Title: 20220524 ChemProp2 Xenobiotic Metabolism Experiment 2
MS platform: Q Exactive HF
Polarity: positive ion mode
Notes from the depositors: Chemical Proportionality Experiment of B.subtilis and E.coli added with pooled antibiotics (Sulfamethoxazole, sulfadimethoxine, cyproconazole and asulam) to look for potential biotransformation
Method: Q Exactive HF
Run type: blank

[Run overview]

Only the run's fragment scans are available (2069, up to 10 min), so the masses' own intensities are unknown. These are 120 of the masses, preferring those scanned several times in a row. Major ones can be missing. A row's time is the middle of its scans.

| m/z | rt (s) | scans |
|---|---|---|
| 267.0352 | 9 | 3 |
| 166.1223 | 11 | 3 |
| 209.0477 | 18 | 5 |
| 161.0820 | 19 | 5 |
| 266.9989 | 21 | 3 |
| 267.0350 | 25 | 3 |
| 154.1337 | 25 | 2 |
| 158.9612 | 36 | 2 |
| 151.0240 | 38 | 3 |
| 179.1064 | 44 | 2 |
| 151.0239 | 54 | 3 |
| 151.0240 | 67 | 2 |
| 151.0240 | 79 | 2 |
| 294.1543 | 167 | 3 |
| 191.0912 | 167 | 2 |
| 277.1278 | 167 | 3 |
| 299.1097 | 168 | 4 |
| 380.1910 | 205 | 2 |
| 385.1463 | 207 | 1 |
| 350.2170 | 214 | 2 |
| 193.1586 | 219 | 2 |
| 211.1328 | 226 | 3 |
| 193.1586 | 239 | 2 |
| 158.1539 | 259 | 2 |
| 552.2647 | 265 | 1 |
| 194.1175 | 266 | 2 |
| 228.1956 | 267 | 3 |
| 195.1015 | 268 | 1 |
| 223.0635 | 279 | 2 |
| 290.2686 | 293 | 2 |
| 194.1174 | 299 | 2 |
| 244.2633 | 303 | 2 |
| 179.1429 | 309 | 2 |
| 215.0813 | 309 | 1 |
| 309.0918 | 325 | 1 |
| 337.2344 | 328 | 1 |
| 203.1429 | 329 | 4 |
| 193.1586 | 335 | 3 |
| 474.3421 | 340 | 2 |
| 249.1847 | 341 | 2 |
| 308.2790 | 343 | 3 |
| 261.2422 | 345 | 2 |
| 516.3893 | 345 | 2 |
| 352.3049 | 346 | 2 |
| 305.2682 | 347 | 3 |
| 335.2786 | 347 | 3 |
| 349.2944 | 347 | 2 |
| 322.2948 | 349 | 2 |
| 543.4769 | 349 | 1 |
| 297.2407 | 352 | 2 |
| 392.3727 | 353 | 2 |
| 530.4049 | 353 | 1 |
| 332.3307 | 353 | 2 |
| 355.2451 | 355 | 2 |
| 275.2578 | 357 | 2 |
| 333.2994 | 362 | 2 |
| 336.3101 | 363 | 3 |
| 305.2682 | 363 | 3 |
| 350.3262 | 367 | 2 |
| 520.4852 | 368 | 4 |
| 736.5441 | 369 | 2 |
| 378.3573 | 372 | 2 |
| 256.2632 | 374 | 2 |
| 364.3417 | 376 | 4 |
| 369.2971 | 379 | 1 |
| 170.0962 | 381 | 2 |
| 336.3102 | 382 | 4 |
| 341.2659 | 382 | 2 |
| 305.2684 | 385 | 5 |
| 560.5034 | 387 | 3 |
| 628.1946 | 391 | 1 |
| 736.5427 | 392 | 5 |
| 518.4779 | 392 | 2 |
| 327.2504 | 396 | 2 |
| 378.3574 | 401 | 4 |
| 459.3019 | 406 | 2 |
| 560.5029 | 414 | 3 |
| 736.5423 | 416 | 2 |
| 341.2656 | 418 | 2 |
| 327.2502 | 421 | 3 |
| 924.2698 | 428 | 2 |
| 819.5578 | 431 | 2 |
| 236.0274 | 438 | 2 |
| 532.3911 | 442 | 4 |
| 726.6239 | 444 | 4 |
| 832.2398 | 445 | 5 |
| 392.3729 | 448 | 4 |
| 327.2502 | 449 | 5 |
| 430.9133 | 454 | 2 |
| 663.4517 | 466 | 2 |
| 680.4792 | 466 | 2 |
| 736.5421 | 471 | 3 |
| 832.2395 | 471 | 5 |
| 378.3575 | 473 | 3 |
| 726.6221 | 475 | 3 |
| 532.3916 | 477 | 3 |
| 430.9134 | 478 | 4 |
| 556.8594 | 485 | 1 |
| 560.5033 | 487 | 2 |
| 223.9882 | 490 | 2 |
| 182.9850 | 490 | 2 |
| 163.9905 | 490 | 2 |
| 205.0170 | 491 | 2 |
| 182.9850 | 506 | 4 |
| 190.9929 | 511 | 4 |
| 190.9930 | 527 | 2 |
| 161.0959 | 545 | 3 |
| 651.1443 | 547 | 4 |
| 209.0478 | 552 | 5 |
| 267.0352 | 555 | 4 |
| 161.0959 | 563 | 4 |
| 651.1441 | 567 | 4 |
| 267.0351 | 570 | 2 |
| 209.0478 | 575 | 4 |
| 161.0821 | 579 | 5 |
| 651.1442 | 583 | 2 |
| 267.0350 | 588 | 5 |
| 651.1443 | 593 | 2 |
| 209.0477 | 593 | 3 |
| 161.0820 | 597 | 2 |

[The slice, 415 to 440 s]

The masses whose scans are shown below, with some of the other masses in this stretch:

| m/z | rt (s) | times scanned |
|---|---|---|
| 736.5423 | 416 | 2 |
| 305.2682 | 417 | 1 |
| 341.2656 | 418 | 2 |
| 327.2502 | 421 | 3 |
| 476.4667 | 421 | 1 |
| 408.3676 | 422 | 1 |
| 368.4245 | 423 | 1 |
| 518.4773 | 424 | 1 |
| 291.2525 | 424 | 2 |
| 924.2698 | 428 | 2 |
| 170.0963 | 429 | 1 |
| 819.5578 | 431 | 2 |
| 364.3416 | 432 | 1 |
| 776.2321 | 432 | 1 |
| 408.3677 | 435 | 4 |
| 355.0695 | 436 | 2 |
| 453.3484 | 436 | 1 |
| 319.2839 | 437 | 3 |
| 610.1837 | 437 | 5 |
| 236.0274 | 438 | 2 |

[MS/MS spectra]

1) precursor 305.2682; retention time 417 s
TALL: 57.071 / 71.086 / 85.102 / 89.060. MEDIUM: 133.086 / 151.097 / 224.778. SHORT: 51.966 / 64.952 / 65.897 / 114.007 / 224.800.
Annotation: [M+H]+ of C17H36O4; a weak lead is 2-[2-(2-undecoxyethoxy)ethoxy]ethanol, CCCCCCCCCCCOCCOCCOCCO or something close to it. Confidence 0.69. Likely class: Organooxygen compounds.
Assigned peaks: 151.097 = C6H15O4+ (loss of C11H22); 85.102 = C6H13+; 71.086 = C5H11+; 57.071 = C4H9+

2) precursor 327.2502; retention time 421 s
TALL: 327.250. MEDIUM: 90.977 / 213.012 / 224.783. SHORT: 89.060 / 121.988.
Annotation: Comes out with scan 1, and together they fit one molecule, C17H36O4, as [M+H]+ there and [M+Na]+ here. The ion is then C17H36NaO4+.

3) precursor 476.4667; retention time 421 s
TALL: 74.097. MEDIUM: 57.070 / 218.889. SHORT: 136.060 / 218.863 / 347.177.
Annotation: Fragments with one fitting formula: 74.097 C4H12N+, 57.070 C4H9+.

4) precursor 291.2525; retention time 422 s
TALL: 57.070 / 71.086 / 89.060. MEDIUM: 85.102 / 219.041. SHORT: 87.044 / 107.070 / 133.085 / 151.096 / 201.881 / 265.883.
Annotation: [M+H]+ of C16H34O4; a weak lead is 2-[2-(2-decoxyethoxy)ethoxy]ethanol, CCCCCCCCCCOCCOCCOCCO or something close to it. Confidence 0.53. Likely class: Organooxygen compounds.
Assigned peaks: 107.070 = C4H11O3+ (loss of C12H24O); 85.102 = C6H13+; 71.086 = C5H11+; 57.070 = C4H9+

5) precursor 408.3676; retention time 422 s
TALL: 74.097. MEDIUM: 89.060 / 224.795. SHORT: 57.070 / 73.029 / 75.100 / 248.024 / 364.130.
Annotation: Tentative composition C22H50NO5+. The call may need more than this one scan. Confidence 0.74.
Assigned peaks: 73.029 = C3H5O2+; 57.070 = C4H9+

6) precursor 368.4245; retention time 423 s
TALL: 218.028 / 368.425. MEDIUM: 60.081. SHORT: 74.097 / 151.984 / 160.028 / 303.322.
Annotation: Fragments with one fitting formula: 74.097 C4H12N+, 60.081 C3H10N+.

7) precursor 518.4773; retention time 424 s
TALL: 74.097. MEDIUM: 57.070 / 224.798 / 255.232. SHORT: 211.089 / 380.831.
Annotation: Fragments with one fitting formula: 74.097 C4H12N+, 57.070 C4H9+. Tentative formulas, best first: C30H64NO5+, score 0.43.

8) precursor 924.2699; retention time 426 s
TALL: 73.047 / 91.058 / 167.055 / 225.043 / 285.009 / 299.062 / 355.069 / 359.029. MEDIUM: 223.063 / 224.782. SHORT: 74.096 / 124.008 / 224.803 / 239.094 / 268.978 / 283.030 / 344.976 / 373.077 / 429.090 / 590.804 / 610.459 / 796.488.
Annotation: Likely siloxane background ion. Confidence 0.95.

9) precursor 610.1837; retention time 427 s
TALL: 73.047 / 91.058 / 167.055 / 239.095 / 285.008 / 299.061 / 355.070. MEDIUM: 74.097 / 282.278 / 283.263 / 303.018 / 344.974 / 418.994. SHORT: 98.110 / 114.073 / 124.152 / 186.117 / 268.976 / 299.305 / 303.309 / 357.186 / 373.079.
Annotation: Likely siloxane background ion. Confidence 0.95.

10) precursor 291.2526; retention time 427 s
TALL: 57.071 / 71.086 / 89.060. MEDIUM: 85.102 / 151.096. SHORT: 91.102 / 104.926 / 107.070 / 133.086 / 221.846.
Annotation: [M+H]+ of C16H34O4; a weak lead is 2-[2-(2-decoxyethoxy)ethoxy]ethanol, CCCCCCCCCCOCCOCCOCCO or something close to it. Confidence 0.54.
Assigned peaks: 151.096 = C6H15O4+ (loss of C10H20); 107.070 = C4H11O3+ (loss of C12H24O); 85.102 = C6H13+; 71.086 = C5H11+; 57.071 = C4H9+

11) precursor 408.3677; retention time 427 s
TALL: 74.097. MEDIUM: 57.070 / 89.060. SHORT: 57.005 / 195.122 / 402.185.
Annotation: Tentative composition C22H50NO5+. The call may need more than this one scan. Confidence 0.61.
Assigned peaks: 195.122 = C8H19O5+; 57.070 = C4H9+

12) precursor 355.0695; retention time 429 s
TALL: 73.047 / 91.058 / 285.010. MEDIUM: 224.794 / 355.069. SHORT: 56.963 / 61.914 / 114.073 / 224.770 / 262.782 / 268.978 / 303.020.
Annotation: Likely siloxane background ion. Confidence 0.95.

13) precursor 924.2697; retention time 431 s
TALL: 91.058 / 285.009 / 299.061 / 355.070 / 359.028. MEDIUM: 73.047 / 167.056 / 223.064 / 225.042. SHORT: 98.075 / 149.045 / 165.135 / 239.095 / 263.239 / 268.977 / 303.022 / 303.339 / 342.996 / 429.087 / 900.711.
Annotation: Likely siloxane background ion. Confidence 0.95.

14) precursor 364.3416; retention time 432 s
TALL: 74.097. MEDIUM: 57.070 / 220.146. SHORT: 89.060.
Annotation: Fragments with one fitting formula: 74.097 C4H12N+, 57.070 C4H9+.

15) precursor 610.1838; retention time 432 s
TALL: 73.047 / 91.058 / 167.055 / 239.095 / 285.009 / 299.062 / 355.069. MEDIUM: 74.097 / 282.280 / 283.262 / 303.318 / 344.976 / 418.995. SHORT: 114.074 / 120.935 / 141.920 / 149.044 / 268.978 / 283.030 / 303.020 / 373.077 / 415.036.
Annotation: Likely siloxane background ion. Confidence 0.95.

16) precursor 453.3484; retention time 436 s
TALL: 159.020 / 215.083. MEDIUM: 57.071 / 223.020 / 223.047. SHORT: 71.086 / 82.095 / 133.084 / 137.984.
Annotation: Tentative composition C27H50O3P+. Confidence 0.51. Likely class: Benzene and substituted derivatives.
Assigned peaks: 215.083 = C10H16O3P+; 159.020 = C6H8O3P+; 71.086 = C5H11+; 57.071 = C4H9+
Possible structures for C27H49O3P [M+H]+ (probability): 12% CCCCCCCCCCCOP(OCCCCCCCCCC)Oc1ccccc1 (in silico); 88% other

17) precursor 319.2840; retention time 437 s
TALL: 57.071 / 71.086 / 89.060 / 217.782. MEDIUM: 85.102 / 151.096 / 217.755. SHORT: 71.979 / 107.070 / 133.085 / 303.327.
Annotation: Likely Triethylene Glycol Monododecyl Ether, CCCCCCCCCCCCOCCOCCOCCO or a close isomer (C18H38O4, [M+H]+). Confidence 0.75. Likely class: Organooxygen compounds.
Assigned peaks: 151.096 = C6H15O4+ (loss of C12H24); 107.070 = C4H11O3+; 85.102 = C6H13+; 71.086 = C5H11+; 57.071 = C4H9+

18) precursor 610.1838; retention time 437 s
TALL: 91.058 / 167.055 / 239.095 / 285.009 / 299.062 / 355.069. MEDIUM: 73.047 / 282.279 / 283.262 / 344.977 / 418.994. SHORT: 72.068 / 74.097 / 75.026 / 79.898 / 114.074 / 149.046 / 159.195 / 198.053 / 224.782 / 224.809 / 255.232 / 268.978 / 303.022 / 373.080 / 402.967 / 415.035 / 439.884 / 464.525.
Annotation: Likely siloxane background ion. Confidence 0.95.

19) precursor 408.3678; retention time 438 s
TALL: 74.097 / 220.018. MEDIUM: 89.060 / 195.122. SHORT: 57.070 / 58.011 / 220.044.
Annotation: Tentative composition C22H50NO5+. The call may need more than this one scan. Confidence 0.60.
Assigned peaks: 57.070 = C4H9+

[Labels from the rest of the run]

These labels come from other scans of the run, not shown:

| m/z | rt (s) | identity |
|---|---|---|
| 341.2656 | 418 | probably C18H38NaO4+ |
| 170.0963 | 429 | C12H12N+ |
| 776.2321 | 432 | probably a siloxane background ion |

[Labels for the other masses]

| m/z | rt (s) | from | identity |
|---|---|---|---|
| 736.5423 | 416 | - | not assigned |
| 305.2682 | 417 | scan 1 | tentatively 2-[2-(2-undecoxyethoxy)ethoxy]ethanol or an isomer, C17H36O4 [M+H]+, usually a lab contaminant |
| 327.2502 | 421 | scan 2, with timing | probably [M+Na]+ of the molecule that gives 305.2682 (tentatively 2-[2-(2-undecoxyethoxy)ethoxy]ethanol or an isomer), usually a lab contaminant |
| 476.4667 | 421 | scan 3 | not assigned |
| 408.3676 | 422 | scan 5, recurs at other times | tentatively C22H50NO5+ (perhaps background, or a peak's tail) |
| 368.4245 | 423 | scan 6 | not assigned |
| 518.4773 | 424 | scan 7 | not assigned |
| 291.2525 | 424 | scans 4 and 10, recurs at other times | tentatively 2-[2-(2-decoxyethoxy)ethoxy]ethanol or an isomer, C16H34O4 [M+H]+, usually a lab contaminant (perhaps background, or a peak's tail) |
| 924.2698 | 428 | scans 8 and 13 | probably a siloxane background ion |
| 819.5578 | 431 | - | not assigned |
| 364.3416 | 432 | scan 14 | not assigned |
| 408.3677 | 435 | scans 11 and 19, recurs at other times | tentatively C22H50NO5+ (perhaps background, or a peak's tail) |
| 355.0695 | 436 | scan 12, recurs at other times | probably a siloxane background ion (perhaps background, or a peak's tail) |
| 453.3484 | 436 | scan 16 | tentatively C27H50O3P+ |
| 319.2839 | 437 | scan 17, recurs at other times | likely Triethylene Glycol Monododecyl Ether or an isomer, C18H38O4 [M+H]+, usually a lab contaminant (perhaps background, or a peak's tail) |
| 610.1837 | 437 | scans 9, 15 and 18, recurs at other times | probably a siloxane background ion (perhaps background, or a peak's tail) |
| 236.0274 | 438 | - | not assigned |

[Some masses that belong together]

- At 417 s, 2 masses probably come from one molecule, tentatively 2-[2-(2-undecoxyethoxy)ethoxy]ethanol or an isomer (C17H36O4), usually a lab contaminant: 305.2682 [M+H]+ and 327.2502 [M+Na]+.